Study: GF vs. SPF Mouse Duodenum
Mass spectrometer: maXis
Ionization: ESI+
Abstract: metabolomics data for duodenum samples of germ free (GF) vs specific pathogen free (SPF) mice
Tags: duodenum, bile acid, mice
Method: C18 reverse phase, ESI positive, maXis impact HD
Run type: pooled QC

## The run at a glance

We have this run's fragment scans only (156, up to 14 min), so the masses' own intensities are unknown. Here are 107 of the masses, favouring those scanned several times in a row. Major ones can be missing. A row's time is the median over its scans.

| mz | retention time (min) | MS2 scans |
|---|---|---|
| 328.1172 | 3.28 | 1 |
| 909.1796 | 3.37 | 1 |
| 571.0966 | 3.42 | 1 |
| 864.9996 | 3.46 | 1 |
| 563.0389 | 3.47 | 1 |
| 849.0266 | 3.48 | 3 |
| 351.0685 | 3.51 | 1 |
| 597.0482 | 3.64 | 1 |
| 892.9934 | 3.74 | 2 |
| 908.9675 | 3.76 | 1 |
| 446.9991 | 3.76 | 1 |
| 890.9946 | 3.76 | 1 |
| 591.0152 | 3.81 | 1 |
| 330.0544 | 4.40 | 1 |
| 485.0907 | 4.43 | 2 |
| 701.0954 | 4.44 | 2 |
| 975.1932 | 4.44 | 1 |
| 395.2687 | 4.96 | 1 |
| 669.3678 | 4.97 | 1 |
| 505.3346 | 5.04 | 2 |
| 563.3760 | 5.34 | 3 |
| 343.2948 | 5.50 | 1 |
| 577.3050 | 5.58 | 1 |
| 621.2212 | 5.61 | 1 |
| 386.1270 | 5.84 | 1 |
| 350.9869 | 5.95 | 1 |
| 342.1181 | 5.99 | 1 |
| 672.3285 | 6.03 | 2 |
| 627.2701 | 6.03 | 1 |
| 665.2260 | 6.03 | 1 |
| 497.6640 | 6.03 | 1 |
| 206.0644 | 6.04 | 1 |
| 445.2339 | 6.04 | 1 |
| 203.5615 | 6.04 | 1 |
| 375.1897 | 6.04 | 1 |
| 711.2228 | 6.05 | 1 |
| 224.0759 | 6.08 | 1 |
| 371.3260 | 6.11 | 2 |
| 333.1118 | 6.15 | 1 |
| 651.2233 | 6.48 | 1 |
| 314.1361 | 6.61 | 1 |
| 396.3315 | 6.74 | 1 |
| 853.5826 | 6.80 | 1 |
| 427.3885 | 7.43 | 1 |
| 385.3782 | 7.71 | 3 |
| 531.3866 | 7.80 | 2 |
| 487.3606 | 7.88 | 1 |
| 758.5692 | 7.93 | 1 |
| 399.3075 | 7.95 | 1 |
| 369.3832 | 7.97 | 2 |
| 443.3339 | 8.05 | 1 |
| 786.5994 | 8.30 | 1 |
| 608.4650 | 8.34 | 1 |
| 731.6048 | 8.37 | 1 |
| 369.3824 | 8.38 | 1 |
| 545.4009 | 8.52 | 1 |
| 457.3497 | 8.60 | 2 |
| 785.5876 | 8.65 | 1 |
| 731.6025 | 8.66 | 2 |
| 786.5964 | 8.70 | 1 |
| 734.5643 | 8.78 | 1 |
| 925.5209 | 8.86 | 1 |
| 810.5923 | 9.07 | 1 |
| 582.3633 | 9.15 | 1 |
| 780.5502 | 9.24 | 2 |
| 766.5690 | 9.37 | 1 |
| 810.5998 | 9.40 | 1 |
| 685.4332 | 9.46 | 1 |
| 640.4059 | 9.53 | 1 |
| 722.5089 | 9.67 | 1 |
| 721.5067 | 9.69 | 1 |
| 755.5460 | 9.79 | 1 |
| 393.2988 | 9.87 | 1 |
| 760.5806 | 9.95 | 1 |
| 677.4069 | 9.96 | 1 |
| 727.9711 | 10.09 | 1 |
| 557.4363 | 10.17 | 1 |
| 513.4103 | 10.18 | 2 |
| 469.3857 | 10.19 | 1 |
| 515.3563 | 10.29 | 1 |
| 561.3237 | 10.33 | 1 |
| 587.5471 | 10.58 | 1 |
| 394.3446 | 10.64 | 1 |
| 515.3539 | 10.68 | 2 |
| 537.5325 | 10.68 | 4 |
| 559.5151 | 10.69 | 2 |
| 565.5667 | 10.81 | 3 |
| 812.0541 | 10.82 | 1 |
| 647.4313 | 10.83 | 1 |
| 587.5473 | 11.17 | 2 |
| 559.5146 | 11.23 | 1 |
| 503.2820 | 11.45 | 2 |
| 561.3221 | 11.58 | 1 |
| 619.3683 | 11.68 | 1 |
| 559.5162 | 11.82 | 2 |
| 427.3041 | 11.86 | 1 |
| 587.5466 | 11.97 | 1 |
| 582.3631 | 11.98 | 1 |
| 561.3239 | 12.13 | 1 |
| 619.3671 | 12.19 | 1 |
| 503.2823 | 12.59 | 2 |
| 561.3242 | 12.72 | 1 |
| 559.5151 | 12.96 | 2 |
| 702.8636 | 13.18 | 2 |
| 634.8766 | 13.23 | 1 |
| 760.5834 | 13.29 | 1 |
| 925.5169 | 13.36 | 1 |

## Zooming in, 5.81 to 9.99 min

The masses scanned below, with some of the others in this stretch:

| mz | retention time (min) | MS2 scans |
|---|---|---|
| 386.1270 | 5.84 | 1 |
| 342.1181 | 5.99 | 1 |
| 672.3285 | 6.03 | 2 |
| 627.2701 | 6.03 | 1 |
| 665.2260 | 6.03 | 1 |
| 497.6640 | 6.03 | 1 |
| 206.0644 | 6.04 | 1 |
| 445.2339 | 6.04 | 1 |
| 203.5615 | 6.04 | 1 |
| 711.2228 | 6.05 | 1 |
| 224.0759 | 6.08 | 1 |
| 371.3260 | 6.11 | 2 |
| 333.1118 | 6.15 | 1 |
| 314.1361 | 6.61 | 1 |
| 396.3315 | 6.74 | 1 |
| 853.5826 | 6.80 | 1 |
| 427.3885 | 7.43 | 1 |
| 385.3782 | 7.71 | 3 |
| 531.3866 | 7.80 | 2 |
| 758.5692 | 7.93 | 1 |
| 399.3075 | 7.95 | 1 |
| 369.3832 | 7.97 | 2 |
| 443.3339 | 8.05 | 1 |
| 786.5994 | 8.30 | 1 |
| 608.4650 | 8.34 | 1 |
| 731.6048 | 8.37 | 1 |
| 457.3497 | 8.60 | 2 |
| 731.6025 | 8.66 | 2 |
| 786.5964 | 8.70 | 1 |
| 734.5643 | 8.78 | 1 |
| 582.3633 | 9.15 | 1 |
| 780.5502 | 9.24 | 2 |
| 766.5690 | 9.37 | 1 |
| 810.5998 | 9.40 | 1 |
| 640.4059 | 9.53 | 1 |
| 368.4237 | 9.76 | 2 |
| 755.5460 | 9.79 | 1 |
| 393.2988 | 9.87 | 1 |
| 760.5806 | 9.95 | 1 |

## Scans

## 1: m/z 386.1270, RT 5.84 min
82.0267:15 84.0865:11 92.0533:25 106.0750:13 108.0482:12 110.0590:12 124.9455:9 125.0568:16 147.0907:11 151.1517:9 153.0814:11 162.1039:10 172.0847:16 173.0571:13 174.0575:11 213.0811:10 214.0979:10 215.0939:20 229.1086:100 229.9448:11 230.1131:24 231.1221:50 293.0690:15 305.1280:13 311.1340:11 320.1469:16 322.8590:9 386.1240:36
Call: Ion C18H20N5O3S+, likely [M+H]+ of C18H19N5O3S; structure open. Estimated probability 0.77.
Peaks:
92.0533 C3H10NS+
108.0482 C3H10NOS+
110.0590 C4H6N4+•
147.0907 C9H11N2+
174.0575 C7H12NO2S+
213.0811 C8H13N4OS+
214.0979 C12H12N3O+
215.0939 C13H13NO2+•
229.1086 C12H13N4O+
293.0690 C12H13N4O3S+ (loss of C6H7N)
305.1280 C17H15N5O+•
386.1240 C18H20N5O3S+ (precursor)

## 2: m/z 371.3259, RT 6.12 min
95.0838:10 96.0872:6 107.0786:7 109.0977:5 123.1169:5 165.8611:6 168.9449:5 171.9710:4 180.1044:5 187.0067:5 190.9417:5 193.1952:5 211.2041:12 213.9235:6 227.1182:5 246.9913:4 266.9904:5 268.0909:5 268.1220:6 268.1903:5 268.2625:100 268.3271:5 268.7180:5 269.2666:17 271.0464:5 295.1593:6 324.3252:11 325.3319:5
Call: Ion formula C21H43N2O3+; adduct and structure open. Estimated probability 0.99.
Peaks:
123.1169 C9H15+
193.1952 C14H25+
268.2625 C17H34NO+

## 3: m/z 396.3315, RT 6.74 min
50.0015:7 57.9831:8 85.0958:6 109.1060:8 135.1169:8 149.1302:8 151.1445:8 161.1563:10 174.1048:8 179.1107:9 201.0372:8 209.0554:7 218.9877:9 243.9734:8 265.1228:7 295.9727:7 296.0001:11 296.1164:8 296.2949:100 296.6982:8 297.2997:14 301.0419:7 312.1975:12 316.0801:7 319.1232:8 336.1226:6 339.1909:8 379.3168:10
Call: Low-mass fragments fit 135.1169 C10H15+.

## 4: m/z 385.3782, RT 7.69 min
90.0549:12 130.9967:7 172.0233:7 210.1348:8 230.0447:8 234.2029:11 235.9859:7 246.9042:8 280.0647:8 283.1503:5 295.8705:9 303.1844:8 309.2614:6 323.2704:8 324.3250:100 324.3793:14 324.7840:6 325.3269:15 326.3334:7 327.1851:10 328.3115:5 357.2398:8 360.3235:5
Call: Tentatively N,N-dimethyl-3-(octadecanoylamino)propan-1-amine oxide, CCCCCCCCCCCCCCCCCC(=O)NCCC[N+](C)(C)[O-] or a related isomer (C23H48N2O2, [M+H]+). A better scan would help confirm this. Estimated probability 0.53.
Peaks:
90.0549 C3H8NO2+
324.3250 C21H42NO+ (loss of C2H7NO)

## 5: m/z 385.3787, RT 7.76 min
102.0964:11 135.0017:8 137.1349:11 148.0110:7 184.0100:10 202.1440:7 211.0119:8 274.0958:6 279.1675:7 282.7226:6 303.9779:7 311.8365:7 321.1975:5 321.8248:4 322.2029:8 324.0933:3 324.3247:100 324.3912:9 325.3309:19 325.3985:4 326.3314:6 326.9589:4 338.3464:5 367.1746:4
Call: Tentatively N,N-dimethyl-3-(octadecanoylamino)propan-1-amine oxide, CCCCCCCCCCCCCCCCCC(=O)NCCC[N+](C)(C)[O-] or a related isomer (C23H48N2O2, [M+H]+). Estimated probability 0.54. Class: Fatty Acyls. A better scan would help confirm this.
Peaks:
324.3247 C21H42NO+ (loss of C2H7NO)

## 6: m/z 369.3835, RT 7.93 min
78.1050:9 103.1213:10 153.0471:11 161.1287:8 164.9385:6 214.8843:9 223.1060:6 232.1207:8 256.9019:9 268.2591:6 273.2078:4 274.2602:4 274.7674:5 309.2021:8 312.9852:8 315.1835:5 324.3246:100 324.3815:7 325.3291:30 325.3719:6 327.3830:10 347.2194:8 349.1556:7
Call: Ion C23H49N2O+, likely [M+H]+ of C23H48N2O; structure open. Estimated probability 0.79.
Ranked candidates for C23H48N2O [M+H]+:
Stearamidopropyl dimethylamine, CCCCCCCCCCCCCCCCCC(=O)NCCCN(C)C: 38%
N-[3-(dimethylamino)propyl]-16-methylheptadecanamide, CC(C)CCCCCCCCCCCCCCC(=O)NCCCN(C)C: 13%
N-[1-(dimethylamino)propan-2-yl]octadecanamide, CCCCCCCCCCCCCCCCCC(=O)NC(C)CN(C)C: 4%
something else: 45%
Peaks:
324.3246 C21H42NO+ (loss of C2H7N)

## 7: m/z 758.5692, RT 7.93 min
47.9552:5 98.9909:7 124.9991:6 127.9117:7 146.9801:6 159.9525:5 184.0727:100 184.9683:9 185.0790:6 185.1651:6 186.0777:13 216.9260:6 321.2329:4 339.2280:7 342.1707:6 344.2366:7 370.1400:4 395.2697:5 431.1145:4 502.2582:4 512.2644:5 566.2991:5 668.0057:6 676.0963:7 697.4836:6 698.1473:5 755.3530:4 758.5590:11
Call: [M+H]+ of PC 34:2, C42H80NO8P. Estimated probability 1.00.
Peaks:
124.9991 C2H6O4P+
184.0727 C5H15NO4P+
339.2280 C16H36O5P+
342.1707 C20H24NO4+
344.2366 C25H30N+
370.1400 C17H25NO6P+
395.2697 C23H40O3P+

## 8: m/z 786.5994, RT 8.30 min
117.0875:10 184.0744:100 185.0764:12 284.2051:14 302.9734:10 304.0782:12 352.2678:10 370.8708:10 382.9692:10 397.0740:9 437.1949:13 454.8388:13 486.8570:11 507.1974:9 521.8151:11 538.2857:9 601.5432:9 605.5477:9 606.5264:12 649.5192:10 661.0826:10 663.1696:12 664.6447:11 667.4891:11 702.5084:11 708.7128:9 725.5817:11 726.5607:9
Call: PC 36:2, C44H84NO8P, [M+H]+; phosphatidylcholine by its class-specific fragments.
Peaks:
605.5477 C39H73O4+
606.5264 C41H68NO2+
702.5084 C38H73NO8P+ (loss of C6H12)
725.5817 C43H82O6P+ (loss of CH3NO2)

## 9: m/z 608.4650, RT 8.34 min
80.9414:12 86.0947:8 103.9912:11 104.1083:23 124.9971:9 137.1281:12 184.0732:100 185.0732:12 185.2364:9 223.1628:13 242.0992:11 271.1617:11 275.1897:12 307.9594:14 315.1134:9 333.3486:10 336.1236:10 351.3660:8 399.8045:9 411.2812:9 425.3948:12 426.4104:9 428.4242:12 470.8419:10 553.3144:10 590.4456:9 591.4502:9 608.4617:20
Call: lysophosphatidylcholine; LPC 24:0; C32H66NO7P; [M+H]+.
Peaks:
184.0732 C5H15NO4P+
426.4104 C30H52N+
428.4242 C30H54N+
608.4617 C32H67NO7P+ (precursor)

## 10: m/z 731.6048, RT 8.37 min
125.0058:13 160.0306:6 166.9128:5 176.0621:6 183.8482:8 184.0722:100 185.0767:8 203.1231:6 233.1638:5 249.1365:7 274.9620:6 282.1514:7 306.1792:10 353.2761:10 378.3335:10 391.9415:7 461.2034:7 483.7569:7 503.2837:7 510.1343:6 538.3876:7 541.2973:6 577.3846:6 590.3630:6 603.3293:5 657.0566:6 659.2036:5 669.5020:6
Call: Lipid: SM 36:1;O2 (C41H83N2O6P, [M+H]+).
Peaks:
233.1638 C14H21N2O+
249.1365 C10H22N2O3P+

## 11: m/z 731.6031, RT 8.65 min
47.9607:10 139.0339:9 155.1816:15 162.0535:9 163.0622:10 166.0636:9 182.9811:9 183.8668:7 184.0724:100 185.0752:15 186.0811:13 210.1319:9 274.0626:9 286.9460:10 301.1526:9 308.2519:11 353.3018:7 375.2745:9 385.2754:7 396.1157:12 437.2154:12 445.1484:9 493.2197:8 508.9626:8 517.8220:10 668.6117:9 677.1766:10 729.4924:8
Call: sphingomyelin; SM 36:1;O2; C41H83N2O6P; [M+H]+.
Peaks:
166.0636 C5H13NO3P+
182.9811 C2H4N2O6P+
184.0724 C5H15NO4P+
301.1526 C10H26N2O6P+

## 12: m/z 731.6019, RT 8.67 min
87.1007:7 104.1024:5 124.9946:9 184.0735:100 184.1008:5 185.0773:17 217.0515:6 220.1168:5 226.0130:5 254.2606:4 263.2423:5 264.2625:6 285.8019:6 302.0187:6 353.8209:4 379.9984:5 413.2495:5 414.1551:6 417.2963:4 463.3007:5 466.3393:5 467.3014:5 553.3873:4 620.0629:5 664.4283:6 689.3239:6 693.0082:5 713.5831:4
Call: Level 3: SM 36:1;O2 | C41H83N2O6P | [M+H]+.
Peaks:
184.0735 C5H15NO4P+

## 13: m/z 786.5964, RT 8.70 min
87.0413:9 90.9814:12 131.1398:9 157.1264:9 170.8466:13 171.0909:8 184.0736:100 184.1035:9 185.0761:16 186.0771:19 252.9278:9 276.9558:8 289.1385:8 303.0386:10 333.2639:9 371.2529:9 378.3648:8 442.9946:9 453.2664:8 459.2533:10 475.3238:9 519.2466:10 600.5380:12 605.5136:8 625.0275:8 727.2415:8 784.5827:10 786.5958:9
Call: Lipid: PC 36:2 (C44H84NO8P, [M+H]+).
Peaks:
184.0736 C5H15NO4P+
333.2639 C18H37O5+
605.5136 C38H69O5+
786.5958 C44H85NO8P+ (precursor)

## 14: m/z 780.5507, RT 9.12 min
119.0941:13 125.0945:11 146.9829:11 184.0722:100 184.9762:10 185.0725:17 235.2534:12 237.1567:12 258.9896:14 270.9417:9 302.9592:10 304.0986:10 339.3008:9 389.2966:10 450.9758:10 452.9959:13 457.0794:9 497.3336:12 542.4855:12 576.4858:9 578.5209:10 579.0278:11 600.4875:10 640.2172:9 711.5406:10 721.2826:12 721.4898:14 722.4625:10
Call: Best ion formula, uncertain: C42H80NNaO8P+. Estimated probability 0.88. Class: Glycerophospholipids. A better scan would help confirm this.
Peaks:
125.0945 C6H14NaO+

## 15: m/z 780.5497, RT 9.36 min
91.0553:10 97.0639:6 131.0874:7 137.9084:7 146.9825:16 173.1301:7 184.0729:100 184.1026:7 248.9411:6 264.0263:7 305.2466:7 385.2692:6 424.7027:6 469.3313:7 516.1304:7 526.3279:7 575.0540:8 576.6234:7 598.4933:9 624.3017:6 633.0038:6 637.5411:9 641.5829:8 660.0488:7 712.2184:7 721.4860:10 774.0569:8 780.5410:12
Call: Best ion formula, uncertain: C42H80NNaO8P+. This ion alone may not settle the call. Estimated probability 0.57.
Peaks:
97.0639 C6H9O+
146.9825 C2H5NaO4P+
305.2466 C20H33O2+
641.5829 C41H78NaO3+

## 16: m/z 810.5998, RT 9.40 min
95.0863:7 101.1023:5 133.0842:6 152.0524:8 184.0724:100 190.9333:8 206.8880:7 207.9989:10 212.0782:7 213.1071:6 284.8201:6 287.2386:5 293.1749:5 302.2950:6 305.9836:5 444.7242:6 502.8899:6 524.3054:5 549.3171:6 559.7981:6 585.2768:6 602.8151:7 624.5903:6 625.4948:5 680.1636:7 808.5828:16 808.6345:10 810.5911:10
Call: [M+H]+ of PC 38:4, C46H84NO8P (rule-based lipid annotation).
Peaks:
95.0863 C7H11+
184.0724 C5H15NO4P+
293.1749 C17H25O4+
624.5903 C39H78NO4+
625.4948 C37H70O5P+
810.5911 C46H85NO8P+ (precursor)

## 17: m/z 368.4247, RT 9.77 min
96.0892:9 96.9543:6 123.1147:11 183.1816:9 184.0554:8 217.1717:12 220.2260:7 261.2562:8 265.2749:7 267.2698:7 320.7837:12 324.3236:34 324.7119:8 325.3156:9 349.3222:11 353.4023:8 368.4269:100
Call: Best ion formula, uncertain: C25H54N+. A better scan would help confirm this.

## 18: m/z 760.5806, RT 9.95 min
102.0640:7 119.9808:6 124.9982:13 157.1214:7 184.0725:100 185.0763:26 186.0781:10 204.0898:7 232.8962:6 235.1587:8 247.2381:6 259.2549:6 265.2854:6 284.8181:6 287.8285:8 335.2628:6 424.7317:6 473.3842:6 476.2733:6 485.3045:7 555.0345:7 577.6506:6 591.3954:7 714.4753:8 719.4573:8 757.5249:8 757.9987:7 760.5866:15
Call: Lipid: PC 34:1 (C42H82NO8P, [M+H]+).
Peaks:
157.1214 C9H17O2+
184.0725 C5H15NO4P+
760.5866 C42H83NO8P+ (precursor)

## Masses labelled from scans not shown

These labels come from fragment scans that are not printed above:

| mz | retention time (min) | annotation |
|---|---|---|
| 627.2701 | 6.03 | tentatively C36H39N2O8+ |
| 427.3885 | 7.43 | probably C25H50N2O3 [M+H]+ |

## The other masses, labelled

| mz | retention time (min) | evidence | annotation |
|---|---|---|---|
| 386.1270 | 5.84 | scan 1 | probably C18H19N5O3S [M+H]+ |
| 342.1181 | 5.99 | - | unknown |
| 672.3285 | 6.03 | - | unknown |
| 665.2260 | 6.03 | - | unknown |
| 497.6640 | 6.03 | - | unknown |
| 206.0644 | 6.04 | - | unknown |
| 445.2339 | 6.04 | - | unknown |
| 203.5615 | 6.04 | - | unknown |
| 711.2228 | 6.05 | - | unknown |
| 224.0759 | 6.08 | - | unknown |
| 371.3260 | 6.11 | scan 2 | C21H43N2O3+ |
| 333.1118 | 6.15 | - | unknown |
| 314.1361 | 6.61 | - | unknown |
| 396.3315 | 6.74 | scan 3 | unknown |
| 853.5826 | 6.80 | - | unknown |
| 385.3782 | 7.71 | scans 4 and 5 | tentatively N,N-dimethyl-3-(octadecanoylamino)propan-1-amine oxide or an isomer, C23H48N2O2 [M+H]+, usually a lab contaminant |
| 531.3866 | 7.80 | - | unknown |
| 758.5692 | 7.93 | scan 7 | PC 34:2, C42H80NO8P [M+H]+ |
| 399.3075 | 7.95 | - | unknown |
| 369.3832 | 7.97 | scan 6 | probably C23H48N2O [M+H]+ |
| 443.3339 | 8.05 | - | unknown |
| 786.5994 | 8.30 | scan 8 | PC 36:2, C44H84NO8P [M+H]+ |
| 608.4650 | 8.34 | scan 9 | LPC 24:0, C32H66NO7P [M+H]+ |
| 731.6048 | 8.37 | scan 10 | SM 36:1;O2, C41H83N2O6P [M+H]+ |
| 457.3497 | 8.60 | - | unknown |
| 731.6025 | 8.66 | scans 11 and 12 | SM 36:1;O2, C41H83N2O6P [M+H]+ |
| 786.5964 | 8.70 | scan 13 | PC 36:2, C44H84NO8P [M+H]+ |
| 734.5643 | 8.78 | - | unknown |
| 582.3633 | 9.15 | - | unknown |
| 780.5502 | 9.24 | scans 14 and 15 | tentatively C42H80NNaO8P+ |
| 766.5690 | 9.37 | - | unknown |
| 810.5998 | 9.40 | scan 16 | PC 38:4, C46H84NO8P [M+H]+ |
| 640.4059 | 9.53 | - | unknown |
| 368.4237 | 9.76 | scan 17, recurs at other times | tentatively C25H54N+ (perhaps background, or a peak's tail) |
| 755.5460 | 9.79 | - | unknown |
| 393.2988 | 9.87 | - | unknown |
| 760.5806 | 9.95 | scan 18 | PC 34:1, C42H82NO8P [M+H]+ |